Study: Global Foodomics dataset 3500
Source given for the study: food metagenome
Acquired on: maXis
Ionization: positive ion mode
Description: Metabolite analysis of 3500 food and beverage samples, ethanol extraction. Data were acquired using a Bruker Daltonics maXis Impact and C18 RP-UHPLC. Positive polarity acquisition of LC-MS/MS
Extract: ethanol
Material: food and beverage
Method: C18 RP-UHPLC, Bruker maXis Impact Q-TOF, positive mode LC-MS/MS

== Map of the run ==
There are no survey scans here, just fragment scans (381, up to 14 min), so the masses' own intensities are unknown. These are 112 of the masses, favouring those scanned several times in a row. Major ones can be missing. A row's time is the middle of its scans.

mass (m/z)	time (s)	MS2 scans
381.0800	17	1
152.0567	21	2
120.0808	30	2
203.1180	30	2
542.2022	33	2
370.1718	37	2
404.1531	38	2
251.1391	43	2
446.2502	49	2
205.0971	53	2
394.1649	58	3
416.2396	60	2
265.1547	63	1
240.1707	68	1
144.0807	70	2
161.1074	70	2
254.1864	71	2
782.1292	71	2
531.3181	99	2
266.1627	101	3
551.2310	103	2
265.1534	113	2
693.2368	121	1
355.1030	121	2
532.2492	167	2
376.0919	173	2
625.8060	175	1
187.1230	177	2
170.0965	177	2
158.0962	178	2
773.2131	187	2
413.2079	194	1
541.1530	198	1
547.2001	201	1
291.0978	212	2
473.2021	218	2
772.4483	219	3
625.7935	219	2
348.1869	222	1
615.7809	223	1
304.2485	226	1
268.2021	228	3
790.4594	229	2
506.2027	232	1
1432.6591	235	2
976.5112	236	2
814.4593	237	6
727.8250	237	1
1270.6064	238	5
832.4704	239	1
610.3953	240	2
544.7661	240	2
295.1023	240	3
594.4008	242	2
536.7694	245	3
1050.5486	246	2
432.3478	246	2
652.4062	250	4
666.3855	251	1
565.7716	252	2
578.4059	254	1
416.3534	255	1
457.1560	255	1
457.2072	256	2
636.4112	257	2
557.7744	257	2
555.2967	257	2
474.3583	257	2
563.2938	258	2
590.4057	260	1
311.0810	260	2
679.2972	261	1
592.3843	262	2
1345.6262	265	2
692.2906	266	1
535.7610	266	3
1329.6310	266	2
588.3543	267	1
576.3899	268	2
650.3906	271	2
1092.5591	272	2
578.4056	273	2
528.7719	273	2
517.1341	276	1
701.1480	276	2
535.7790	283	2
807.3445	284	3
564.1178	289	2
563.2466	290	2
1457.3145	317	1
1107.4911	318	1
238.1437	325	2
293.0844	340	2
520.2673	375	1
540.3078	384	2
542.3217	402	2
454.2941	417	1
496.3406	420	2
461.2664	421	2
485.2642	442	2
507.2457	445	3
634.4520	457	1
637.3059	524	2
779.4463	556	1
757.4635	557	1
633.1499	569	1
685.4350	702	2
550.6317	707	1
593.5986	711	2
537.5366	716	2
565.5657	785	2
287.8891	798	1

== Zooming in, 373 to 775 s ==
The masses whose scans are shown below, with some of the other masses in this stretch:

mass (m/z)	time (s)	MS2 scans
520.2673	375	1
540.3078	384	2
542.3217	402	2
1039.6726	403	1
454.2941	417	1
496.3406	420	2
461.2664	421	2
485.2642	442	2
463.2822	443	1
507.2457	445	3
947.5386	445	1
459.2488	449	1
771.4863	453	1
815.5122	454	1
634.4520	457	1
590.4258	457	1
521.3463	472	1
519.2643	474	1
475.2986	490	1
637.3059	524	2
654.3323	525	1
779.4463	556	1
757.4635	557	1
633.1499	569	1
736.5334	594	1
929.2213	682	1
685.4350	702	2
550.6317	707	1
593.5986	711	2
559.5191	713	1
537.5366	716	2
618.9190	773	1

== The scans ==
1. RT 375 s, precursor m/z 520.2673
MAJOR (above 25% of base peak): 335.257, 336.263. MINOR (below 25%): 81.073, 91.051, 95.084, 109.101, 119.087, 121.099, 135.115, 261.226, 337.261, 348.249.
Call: Ion formula probably C24H43NO9P+. This scan alone may not settle the call.

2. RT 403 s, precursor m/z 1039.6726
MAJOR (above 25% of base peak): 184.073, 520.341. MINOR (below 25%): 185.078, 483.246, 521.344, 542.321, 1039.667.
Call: Ion formula probably C52H101N2O14P2+. Estimated probability 0.78.
Peak formulas, by exact mass:
- 184.073 = C5H15NO4P+
- 1039.667 = C52H101N2O14P2+ (precursor)

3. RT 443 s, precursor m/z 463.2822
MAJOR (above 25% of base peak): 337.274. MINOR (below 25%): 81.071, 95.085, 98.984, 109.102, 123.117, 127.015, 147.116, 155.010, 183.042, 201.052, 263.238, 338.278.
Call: [M+H]+ of C23H43O7P; a weak lead is CCCCCC=CCC=CCCCCCCCC(=O)OCC(O)COP(=O)(O)OCC or something close to it. Estimated probability 0.53.
Peak formulas, by exact mass:
- 81.071 = C6H9+
- 95.085 = C7H11+
- 98.984 = H4O4P+
- 109.102 = C8H13+
- 123.117 = C9H15+
- 127.015 = C2H8O4P+
- 147.116 = C11H15+
- 155.010 = C3H8O5P+
- 183.042 = C5H12O5P+
- 201.052 = C5H14O6P+
- 263.238 = C18H31O+
- 337.274 = C21H37O3+ loss of C2H7O4P
Candidates for C23H43O7P [M+H]+, with the chance of each:
- CCCCCC=CCC=CCCCCCCCC(=O)OCC(O)COP(=O)(O)OCC, p=0.41
- CCCCCC=CCC=CCCCCCCCC(=O)OC(CO)COP(=O)(O)OCC (in silico), p=0.05
- other, p=0.54

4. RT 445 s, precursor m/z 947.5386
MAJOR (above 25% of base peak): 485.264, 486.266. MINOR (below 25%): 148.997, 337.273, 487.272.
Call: Appears at about the same time as scan 3, and together they fit one molecule, C23H43O7P, as [M+H]+ there and [2M+Na]+ here. So this ion is probably C46H86NaO14P2+.
Peak formulas, by exact mass:
- 148.997 = C2H7NaO4P+
- 337.273 = C21H37O3+
- 485.264 = C23H43NaO7P+

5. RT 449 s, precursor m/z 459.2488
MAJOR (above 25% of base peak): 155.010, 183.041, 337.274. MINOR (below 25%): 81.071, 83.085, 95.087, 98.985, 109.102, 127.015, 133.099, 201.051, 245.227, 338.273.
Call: The ion is C21H41NaO7P+. This scan alone may not settle the call.

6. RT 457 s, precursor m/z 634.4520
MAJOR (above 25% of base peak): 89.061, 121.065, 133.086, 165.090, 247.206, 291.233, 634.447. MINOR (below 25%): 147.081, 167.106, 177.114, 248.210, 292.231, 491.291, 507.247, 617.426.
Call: Tentatively Nonoxynol-9, CCCCCCCCCc1ccc(OCCOCCOCCOCCOCCOCCOCCOCCOCCO)cc1 (C33H60O10, [M+NH4]+). Estimated probability 0.52.
Peak formulas, by exact mass:
- 121.065 = C8H9O+
- 133.086 = C6H13O3+
- 147.081 = C10H11O+
- 167.106 = C10H15O2+
- 247.206 = C17H27O+
- 291.233 = C19H31O2+
- 617.426 = C33H61O10+ loss of NH3
- 634.447 = C33H64NO10+ (precursor)
Candidates for C33H60O10 [M+NH4]+, with the chance of each:
- Nonoxynol-9, CCCCCCCCCc1ccc(OCCOCCOCCOCCOCCOCCOCCOCCOCCO)cc1, p=0.52
- CCC(C)CCC(CC)c1ccc(OCCOCCOCCOCCOCCOCCOCCOCCOCCO)cc1, p=0.07
- CCC(C)CC(C)(CC)c1ccc(OCCOCCOCCOCCOCCOCCOCCOCCOCCO)cc1, p=0.06
- CCCCCCC(C)(C)c1ccc(OCCOCCOCCOCCOCCOCCOCCOCCOCCO)cc1, p=0.05
- other, p=0.30

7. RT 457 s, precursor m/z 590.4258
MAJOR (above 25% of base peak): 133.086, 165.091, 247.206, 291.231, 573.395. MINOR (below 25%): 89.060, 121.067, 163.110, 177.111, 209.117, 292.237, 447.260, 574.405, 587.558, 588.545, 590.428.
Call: [M+NH4]+ of C31H56O9; a weak lead is CCCCCCCCCc1ccc(OCCOCCOCCOCCOCCOCCOCCOCCO)cc1 or something close to it. Estimated probability 0.52.
Peak formulas, by exact mass:
- 165.091 = C10H13O2+
- 209.117 = C12H17O3+
- 247.206 = C17H27O+
- 291.231 = C19H31O2+
- 447.260 = C22H39O9+ loss of C9H21N
- 590.428 = C31H60NO9+ (precursor)
Candidates for C31H56O9 [M+NH4]+, with the chance of each:
- CCCCCCC(C)(C)c1ccc(OCCOCCOCCOCCOCCOCCOCCOCCO)cc1, p=0.19
- CCCCCCCCCc1ccc(OCCOCCOCCOCCOCCOCCOCCOCCO)cc1, p=0.19
- other, p=0.62

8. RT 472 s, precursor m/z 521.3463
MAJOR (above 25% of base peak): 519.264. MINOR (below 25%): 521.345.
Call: Ion formula probably C28H50NaO7+. Another ion of the same compound would help confirm this. Much of the strong signal is not assigned to this ion.

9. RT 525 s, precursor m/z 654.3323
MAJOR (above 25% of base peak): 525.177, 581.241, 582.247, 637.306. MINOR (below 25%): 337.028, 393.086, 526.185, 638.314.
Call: Ion formula probably C33H54NO8P2+. This spectrum alone may not be enough to confirm it. Estimated probability 0.65.
Peak formulas, by exact mass:
- 393.086 = C15H23O8P2+
- 581.241 = C29H43O8P2+ loss of C4H11N
- 637.306 = C33H51O8P2+ loss of NH3
- 638.314 = C33H52O8P2+•
Candidates for C33H50O8P2 [M+NH4]+, with the chance of each:
- CC(C)(C)c1ccc(OP2(=O)OCC3(CO2)COP(=O)(Oc2ccc(C(C)(C)C)cc2C(C)(C)C)OC3)c(C(C)(C)C)c1, p=0.34
- other, p=0.66

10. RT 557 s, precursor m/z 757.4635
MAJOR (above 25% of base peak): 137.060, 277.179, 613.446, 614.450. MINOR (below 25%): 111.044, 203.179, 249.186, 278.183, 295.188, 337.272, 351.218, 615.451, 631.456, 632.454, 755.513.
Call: By mass alone: 137.060 C8H9O2+, 111.044 C6H7O2+.

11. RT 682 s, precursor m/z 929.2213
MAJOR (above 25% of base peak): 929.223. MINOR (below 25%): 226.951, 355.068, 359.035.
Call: Reads as siloxane background ion. This scan alone may not settle the call. Estimated probability 0.93.

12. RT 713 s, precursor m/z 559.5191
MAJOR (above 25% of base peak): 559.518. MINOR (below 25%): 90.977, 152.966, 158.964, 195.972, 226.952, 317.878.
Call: The ion is C34H68N2NaO2+. Another ion of the same compound would help confirm this.

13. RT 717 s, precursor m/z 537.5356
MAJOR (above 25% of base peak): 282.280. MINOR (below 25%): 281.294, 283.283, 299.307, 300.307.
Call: [M+H]+ of C34H68N2O2; a weak lead is N-[2-(hexadecanoylamino)ethyl]hexadecanamide, CCCCCCCCCCCCCCCC(=O)NCCNC(=O)CCCCCCCCCCCCCCC or something close to it. Estimated probability 0.68. Likely class: Fatty Acyls.
Peak formulas, by exact mass:
- 281.294 = C18H37N2+
- 282.280 = C18H36NO+

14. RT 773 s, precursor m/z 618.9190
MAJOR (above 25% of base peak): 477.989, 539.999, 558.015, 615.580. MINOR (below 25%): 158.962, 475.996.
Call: Reads as inorganic or metal-containing ion. This scan alone may not settle the call. Estimated probability 0.78.

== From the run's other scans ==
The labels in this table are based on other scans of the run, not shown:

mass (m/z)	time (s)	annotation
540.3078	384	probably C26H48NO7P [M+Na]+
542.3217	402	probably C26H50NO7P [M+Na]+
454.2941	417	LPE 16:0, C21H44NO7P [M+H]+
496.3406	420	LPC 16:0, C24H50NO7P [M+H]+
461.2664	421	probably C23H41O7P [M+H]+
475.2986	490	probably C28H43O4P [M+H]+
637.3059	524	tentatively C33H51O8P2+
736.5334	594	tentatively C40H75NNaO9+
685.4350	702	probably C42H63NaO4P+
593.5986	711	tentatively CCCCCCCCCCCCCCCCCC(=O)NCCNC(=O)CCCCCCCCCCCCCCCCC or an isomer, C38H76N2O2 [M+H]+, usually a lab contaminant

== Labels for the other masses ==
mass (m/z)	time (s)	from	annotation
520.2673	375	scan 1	tentatively C24H43NO9P+
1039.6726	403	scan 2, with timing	probably [2M+H]+ of the molecule that gives 542.3217 (C26H50NO7P)
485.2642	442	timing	probably [M+Na]+ of the molecule that gives 463.2822 (tentatively CCCCCC=CCC=CCCCCCCCC(=O)OCC(O)COP(=O)(O)OCC or an isomer)
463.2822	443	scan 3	tentatively CCCCCC=CCC=CCCCCCCCC(=O)OCC(O)COP(=O)(O)OCC or an isomer, C23H43O7P [M+H]+
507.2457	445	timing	probably [M+2Na-H]+ of the molecule that gives 463.2822 (tentatively CCCCCC=CCC=CCCCCCCCC(=O)OCC(O)COP(=O)(O)OCC or an isomer)
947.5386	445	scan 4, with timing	probably [2M+Na]+ of the molecule that gives 463.2822 (tentatively CCCCCC=CCC=CCCCCCCCC(=O)OCC(O)COP(=O)(O)OCC or an isomer)
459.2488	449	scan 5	probably C21H41NaO7P+
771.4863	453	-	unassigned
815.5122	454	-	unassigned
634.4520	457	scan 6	tentatively Nonoxynol-9, C33H60O10 [M+NH4]+, usually a lab contaminant
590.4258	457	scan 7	tentatively CCCCCCCCCc1ccc(OCCOCCOCCOCCOCCOCCOCCOCCO)cc1 or an isomer, C31H56O9 [M+NH4]+, usually a lab contaminant
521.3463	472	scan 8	tentatively C28H50NaO7+ (the spectrum may be mixed)
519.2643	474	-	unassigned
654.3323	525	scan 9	tentatively C33H54NO8P2+
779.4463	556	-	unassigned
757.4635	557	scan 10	unassigned
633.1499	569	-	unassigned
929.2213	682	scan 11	probably a siloxane background ion
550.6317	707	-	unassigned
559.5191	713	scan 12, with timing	probably [M+Na]+ of the molecule that gives 537.5366 (tentatively N-[2-(hexadecanoylamino)ethyl]hexadecanamide or an isomer), usually a lab contaminant
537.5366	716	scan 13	tentatively N-[2-(hexadecanoylamino)ethyl]hexadecanamide or an isomer, C34H68N2O2 [M+H]+, usually a lab contaminant
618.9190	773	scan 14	probably an inorganic or metal-containing ion

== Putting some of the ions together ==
- At 402 s, 2 masses probably come from one molecule, C26H50NO7P: 542.3217 [M+Na]+ and 1039.6726 [2M+H]+.
- At 443 s, 4 masses probably come from one molecule, tentatively CCCCCC=CCC=CCCCCCCCC(=O)OCC(O)COP(=O)(O)OCC or an isomer (C23H43O7P): 463.2822 [M+H]+, 485.2642 [M+Na]+, 507.2457 [M+2Na-H]+ and 947.5386 [2M+Na]+.
- At 716 s, 2 masses probably come from one molecule, tentatively N-[2-(hexadecanoylamino)ethyl]hexadecanamide or an isomer (C34H68N2O2), usually a lab contaminant: 537.5366 [M+H]+ and 559.5191 [M+Na]+.